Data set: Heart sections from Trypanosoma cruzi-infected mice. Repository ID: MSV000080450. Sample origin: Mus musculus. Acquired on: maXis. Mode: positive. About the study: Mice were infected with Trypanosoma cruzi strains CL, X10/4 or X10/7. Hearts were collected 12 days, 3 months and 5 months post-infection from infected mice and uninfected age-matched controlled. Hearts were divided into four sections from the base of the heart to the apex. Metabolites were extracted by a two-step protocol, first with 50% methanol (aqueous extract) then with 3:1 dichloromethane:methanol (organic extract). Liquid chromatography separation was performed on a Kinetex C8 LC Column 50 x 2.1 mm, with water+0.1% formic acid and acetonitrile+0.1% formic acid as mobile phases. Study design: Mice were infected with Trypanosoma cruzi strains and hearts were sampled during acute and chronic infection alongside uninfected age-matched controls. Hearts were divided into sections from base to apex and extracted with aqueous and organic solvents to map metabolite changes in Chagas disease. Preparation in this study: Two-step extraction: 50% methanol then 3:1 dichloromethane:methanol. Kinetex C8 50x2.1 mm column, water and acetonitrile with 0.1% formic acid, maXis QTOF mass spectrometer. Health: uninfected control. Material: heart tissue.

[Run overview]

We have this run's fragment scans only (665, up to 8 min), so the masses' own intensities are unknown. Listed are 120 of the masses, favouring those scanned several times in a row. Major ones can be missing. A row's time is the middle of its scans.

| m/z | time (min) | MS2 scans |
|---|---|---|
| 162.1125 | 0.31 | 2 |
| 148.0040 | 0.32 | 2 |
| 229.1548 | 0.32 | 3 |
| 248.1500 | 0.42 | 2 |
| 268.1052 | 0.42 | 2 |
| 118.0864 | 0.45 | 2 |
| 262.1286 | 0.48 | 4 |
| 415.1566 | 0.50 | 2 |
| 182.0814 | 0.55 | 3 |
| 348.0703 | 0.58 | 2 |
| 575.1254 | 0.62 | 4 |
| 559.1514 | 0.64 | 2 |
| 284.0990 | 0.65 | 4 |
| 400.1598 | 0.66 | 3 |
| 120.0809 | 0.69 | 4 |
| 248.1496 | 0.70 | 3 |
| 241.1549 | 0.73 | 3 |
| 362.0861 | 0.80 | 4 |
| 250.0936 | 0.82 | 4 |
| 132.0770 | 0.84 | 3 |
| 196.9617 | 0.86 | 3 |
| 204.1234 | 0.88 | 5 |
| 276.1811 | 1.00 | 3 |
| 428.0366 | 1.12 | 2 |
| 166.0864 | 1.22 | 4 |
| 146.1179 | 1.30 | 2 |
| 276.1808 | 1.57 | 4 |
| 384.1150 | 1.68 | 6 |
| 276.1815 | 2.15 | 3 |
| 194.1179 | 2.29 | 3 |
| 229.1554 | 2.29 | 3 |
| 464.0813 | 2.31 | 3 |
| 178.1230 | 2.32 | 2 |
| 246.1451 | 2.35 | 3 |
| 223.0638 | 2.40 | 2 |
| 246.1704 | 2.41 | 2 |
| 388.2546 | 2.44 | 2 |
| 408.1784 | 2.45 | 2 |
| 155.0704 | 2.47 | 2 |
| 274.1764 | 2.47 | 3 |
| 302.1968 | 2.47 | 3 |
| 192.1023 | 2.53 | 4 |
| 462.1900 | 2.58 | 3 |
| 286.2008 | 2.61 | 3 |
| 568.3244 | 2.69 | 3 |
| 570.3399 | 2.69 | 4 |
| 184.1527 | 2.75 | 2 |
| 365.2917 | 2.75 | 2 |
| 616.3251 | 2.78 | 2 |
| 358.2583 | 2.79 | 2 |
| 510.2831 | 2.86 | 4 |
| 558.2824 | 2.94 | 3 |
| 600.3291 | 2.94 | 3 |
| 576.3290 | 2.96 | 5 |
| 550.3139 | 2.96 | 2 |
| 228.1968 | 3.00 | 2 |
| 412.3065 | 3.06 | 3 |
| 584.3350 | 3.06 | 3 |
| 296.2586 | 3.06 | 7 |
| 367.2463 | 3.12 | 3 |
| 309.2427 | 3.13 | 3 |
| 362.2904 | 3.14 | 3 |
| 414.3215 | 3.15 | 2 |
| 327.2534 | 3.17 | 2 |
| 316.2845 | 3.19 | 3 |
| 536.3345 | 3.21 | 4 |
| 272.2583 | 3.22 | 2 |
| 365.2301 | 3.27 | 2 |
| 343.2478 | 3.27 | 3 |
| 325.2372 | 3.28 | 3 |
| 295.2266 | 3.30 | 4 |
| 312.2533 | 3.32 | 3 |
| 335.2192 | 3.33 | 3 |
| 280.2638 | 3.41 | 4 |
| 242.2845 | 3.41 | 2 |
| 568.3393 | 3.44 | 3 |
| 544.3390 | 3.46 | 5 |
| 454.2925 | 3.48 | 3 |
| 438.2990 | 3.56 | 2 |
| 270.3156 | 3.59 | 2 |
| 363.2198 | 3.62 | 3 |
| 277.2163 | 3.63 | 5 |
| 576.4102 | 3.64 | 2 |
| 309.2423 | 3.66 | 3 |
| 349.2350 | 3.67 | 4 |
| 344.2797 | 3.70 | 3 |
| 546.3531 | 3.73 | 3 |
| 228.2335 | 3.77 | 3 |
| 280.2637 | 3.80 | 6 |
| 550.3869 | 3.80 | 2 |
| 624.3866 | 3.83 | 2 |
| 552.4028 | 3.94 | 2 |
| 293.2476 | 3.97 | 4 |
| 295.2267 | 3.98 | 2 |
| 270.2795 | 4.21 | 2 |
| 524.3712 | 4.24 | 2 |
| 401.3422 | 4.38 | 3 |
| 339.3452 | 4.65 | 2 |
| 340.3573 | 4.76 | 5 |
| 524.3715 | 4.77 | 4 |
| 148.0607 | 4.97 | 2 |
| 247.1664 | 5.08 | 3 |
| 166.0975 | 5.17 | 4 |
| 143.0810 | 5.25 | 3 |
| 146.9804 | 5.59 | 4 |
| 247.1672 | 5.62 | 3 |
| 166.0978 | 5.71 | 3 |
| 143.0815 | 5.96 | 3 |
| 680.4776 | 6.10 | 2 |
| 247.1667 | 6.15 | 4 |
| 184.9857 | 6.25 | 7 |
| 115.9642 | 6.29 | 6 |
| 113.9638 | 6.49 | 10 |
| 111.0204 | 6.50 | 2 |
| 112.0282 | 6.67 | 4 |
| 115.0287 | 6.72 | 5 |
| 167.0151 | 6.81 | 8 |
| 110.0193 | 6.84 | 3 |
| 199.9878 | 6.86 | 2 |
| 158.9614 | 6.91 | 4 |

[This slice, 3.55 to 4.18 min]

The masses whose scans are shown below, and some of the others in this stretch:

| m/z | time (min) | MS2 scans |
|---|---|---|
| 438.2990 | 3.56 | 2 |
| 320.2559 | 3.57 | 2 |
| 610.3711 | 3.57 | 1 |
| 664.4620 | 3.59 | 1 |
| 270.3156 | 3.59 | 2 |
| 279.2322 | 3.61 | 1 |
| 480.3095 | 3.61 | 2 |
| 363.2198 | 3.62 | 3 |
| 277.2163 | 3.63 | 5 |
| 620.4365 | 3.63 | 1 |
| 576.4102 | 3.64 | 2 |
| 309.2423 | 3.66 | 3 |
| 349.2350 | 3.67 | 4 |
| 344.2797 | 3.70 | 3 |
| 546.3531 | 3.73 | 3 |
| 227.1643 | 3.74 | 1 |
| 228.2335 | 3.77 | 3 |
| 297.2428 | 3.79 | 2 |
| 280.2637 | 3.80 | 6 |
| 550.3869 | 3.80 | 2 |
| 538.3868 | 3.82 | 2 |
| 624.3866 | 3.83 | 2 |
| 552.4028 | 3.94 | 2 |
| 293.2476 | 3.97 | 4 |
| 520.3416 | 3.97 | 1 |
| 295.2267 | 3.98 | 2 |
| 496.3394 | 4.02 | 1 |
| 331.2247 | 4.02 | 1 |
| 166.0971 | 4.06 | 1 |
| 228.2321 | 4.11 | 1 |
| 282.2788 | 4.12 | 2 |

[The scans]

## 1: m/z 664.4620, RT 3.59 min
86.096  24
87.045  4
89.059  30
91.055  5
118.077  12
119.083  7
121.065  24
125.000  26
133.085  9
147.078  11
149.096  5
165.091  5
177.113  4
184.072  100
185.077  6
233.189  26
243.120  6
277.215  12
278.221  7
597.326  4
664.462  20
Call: Small ions: 91.055 C7H7+, 89.059 C4H9O2+, 86.096 C5H12N+. Often a marker: 89.059 (polyethylene glycol unit); isomers are possible. No formula scored well. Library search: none.

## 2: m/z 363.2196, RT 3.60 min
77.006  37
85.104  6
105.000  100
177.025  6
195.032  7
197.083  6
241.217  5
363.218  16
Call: Ranked ion formulas (unconfirmed): C18H35O5S+ 0.16. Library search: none.

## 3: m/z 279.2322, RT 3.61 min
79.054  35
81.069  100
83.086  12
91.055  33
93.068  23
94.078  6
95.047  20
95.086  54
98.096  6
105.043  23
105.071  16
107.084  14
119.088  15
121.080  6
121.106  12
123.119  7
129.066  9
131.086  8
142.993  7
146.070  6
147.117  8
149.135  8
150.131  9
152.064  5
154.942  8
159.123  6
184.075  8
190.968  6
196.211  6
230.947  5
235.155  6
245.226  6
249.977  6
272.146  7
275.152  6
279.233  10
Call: Composition C18H31O2+; not identified further. This scan alone may not settle the call.
Peak formulas, by exact mass: 279.233 = C18H31O2+ (precursor) | 147.117 = C11H15+ (loss of C7H16O2) | 131.086 = C10H11+ | 95.086 = C7H11+ (loss of C11H20O2) | 83.086 = C6H11+ (loss of C12H20O2) | 81.069 = C6H9+ (loss of C12H22O2) | 79.054 = C6H7+

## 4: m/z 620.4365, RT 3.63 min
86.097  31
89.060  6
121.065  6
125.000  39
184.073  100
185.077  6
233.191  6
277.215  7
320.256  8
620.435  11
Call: Small ions: 89.060 C4H9O2+, 86.097 C5H12N+. No formula scored well. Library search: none.

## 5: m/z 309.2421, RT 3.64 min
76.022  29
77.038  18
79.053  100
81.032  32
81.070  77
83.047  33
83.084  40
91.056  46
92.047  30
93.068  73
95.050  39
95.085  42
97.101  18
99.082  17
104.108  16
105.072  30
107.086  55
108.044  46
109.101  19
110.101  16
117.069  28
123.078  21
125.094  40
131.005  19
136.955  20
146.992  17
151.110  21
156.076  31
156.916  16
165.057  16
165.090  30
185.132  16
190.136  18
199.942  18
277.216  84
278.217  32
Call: Composition C19H33O3+; not identified further. Some main peaks are unassigned, so the spectrum may be mixed.

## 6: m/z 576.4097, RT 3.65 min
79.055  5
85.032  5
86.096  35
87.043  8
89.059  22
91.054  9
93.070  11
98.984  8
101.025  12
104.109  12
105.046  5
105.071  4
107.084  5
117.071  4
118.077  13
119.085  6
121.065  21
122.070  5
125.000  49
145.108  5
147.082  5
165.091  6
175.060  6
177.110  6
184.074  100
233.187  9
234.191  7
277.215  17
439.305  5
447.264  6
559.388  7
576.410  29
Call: Small ions: 119.085 C9H11+, 93.070 C7H9+, 91.054 C7H7+, 89.059 C4H9O2+, 87.043 C4H7O2+, 86.096 C5H12N+. Often a marker: 89.059 (polyethylene glycol unit); isomers are possible. No formula scored well. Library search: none.

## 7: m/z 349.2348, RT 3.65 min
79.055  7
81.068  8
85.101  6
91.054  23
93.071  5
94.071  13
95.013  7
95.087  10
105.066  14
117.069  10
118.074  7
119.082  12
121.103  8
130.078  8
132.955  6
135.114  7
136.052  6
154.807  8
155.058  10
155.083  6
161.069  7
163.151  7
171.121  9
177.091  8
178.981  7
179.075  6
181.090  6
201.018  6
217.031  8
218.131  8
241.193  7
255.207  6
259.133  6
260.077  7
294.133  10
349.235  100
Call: Best ion formula, uncertain: C21H33O4+. This scan alone may not settle the call.

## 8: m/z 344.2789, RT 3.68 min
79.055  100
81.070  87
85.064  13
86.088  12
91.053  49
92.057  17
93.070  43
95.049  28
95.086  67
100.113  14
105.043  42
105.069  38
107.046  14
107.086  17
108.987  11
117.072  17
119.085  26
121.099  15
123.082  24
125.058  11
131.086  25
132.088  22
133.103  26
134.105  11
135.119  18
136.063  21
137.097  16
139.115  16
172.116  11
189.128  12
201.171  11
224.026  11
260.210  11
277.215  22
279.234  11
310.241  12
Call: Best ion formula, uncertain: C19H38NO4+.
Peak formulas, by exact mass: 277.215 = C18H29O2+ | 189.128 = C13H17O+ | 137.097 = C9H13O+ | 131.086 = C10H11+ | 119.085 = C9H11+ | 107.086 = C8H11+ | 105.069 = C8H9+ | 95.086 = C7H11+ | 95.049 = C6H7O+ | 93.070 = C7H9+ | 91.053 = C7H7+ | 85.064 = C5H9O+ | 81.070 = C6H9+ | 79.055 = C6H7+

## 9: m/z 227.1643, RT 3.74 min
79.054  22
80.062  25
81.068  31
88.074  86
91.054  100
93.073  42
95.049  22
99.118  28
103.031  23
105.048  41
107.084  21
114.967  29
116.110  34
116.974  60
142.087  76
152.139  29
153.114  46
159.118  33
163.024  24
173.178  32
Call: Best ion formula, uncertain: C13H23O3+. Some main peaks are unassigned, so the spectrum may be mixed.

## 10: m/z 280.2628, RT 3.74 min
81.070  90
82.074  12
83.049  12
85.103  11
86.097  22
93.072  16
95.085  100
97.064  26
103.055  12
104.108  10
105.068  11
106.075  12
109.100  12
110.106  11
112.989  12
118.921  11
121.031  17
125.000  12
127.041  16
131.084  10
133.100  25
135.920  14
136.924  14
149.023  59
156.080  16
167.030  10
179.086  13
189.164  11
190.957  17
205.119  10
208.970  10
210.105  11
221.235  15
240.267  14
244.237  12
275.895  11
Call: Tentatively the lipid FA 18:2 amide (C18H33NO, [M+H]+).

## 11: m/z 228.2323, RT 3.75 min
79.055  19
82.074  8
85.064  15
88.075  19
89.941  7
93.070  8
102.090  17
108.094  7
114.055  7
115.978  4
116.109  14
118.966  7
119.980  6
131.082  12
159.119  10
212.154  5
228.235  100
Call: Small ions: 88.075 C4H10NO+. No formula scored well. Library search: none.

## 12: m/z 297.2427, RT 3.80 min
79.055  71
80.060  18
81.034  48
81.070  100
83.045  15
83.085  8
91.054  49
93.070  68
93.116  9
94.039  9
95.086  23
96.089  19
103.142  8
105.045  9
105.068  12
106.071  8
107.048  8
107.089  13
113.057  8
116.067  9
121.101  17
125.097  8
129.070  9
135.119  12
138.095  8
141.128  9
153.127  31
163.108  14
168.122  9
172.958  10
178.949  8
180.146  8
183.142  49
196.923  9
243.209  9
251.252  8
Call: Composition C18H33O3+; not identified further. This scan alone may not settle the call.
Peak formulas, by exact mass: 243.209 = C18H27+ (loss of 3 H2O) | 153.127 = C10H17O+ (loss of C8H16O2) | 129.070 = C10H9+ | 121.101 = C9H13+ (loss of C9H20O3) | 93.070 = C7H9+ | 91.054 = C7H7+ | 83.085 = C6H11+ | 81.070 = C6H9+ | 81.034 = C5H5O+ | 79.055 = C6H7+

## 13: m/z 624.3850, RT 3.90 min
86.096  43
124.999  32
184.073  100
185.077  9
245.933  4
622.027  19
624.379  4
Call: Tentatively the lipid PC 22:1;O2 (C30H58NO10P, [M+H]+).
Peak formulas, by exact mass: 624.379 = C30H59NO10P+ (precursor) | 184.073 = C5H15NO4P+ | 124.999 = C2H6O4P+ | 86.096 = C5H12N+

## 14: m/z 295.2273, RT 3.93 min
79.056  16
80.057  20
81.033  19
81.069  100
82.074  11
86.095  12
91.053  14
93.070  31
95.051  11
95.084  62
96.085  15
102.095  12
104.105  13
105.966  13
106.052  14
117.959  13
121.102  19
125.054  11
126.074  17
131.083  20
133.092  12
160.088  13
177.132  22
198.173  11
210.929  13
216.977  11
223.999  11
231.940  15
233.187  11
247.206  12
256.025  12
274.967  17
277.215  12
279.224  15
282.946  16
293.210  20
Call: Small ions: 121.102 C9H13+, 93.070 C7H9+, 91.053 C7H7+, 81.069 C6H9+. No formula scored well. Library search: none.

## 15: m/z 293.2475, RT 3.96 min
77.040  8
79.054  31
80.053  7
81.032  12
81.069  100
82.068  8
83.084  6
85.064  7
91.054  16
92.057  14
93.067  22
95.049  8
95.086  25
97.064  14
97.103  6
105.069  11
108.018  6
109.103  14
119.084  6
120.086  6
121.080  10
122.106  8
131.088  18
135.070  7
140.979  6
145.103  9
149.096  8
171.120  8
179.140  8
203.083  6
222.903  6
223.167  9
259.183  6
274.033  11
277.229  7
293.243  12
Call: Composition C19H33O2+; not identified further.

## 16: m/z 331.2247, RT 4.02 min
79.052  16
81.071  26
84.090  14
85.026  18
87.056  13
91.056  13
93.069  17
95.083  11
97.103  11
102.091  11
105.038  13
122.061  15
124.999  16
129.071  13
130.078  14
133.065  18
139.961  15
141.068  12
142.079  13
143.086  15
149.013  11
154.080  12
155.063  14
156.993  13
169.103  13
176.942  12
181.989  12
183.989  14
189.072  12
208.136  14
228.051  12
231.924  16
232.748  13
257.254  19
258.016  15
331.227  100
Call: Best ion formula, uncertain: C21H31O3+. This scan alone may not settle the call. Some main peaks are unassigned, so the spectrum may be mixed.

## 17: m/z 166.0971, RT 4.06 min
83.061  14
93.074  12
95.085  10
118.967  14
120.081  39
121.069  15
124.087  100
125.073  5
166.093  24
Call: C8H12N3O+; most likely C8H11N3O as [M+H]+. No structure assigned.
Peak formulas, by exact mass: 124.087 = C6H10N3+ (loss of C2H2O) | 95.085 = C7H11+ (loss of CHN3O) | 83.061 = C4H7N2+ (loss of C4H5NO)

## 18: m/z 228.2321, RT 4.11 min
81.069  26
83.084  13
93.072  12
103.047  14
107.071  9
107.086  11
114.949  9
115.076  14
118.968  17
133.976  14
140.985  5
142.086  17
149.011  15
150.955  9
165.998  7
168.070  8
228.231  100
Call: Best ion formula, uncertain: C14H30NO+.

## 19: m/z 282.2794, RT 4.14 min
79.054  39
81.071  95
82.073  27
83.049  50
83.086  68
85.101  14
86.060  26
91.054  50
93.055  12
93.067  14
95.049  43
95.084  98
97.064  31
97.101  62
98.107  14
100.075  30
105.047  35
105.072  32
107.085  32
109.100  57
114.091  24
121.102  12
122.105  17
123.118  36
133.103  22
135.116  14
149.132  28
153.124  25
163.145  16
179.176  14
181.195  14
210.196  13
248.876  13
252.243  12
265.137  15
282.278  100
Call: Best ion formula, uncertain: C18H36NO+.
Peak formulas, by exact mass: 282.278 = C18H36NO+ (precursor) | 181.195 = C13H25+ (loss of C5H11NO) | 149.132 = C11H17+ | 135.116 = C10H15+ | 121.102 = C9H13+ | 114.091 = C6H12NO+ (loss of C12H24) | 107.085 = C8H11+ | 100.075 = C5H10NO+ (loss of C13H26) | 97.101 = C7H13+ (loss of C11H23NO) | 97.064 = C6H9O+ (loss of C12H27N) | 95.049 = C6H7O+ | 91.054 = C7H7+ | 86.060 = C4H8NO+ (loss of C14H28) | 85.101 = C6H13+ (loss of C12H23NO) | 83.086 = C6H11+ (loss of C12H25NO) | 83.049 = C5H7O+ (loss of C13H29N) | 81.071 = C6H9+ | 79.054 = C6H7+

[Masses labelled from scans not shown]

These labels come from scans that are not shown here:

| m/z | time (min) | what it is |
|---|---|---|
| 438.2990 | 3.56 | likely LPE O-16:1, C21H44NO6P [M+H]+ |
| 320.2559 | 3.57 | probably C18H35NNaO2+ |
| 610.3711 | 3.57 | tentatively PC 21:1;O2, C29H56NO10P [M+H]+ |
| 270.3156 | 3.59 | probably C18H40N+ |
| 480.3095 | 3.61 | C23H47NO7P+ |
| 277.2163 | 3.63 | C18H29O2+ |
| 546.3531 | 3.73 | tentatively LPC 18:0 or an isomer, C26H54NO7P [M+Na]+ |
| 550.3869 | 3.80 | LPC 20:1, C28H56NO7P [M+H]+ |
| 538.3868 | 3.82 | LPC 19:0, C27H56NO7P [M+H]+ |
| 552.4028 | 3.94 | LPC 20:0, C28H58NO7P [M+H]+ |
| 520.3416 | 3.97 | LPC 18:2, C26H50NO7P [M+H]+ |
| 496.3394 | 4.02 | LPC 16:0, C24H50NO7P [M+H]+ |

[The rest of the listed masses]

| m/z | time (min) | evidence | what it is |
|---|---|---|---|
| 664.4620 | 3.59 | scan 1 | not assigned |
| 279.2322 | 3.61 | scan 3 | probably C18H31O2+ |
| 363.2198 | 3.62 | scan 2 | not assigned |
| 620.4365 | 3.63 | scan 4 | not assigned |
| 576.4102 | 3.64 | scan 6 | not assigned |
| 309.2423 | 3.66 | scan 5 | probably C19H33O3+ (the spectrum may be mixed) |
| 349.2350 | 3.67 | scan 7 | tentatively C21H33O4+ |
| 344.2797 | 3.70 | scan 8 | tentatively C19H38NO4+ |
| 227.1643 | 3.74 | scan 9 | tentatively C13H23O3+ (the spectrum may be mixed) |
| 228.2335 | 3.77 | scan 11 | not assigned |
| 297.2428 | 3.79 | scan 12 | probably C18H33O3+ |
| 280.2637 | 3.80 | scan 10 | tentatively FA 18:2 amide, C18H33NO [M+H]+ |
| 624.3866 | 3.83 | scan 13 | tentatively PC 22:1;O2, C30H58NO10P [M+H]+ |
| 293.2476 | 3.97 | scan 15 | probably C19H33O2+ |
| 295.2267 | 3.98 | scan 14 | not assigned |
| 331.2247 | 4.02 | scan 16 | tentatively C21H31O3+ (the spectrum may be mixed) |
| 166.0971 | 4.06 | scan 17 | probably C8H11N3O [M+H]+ |
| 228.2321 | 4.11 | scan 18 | tentatively C14H30NO+ |
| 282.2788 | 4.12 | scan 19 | tentatively C18H36NO+ |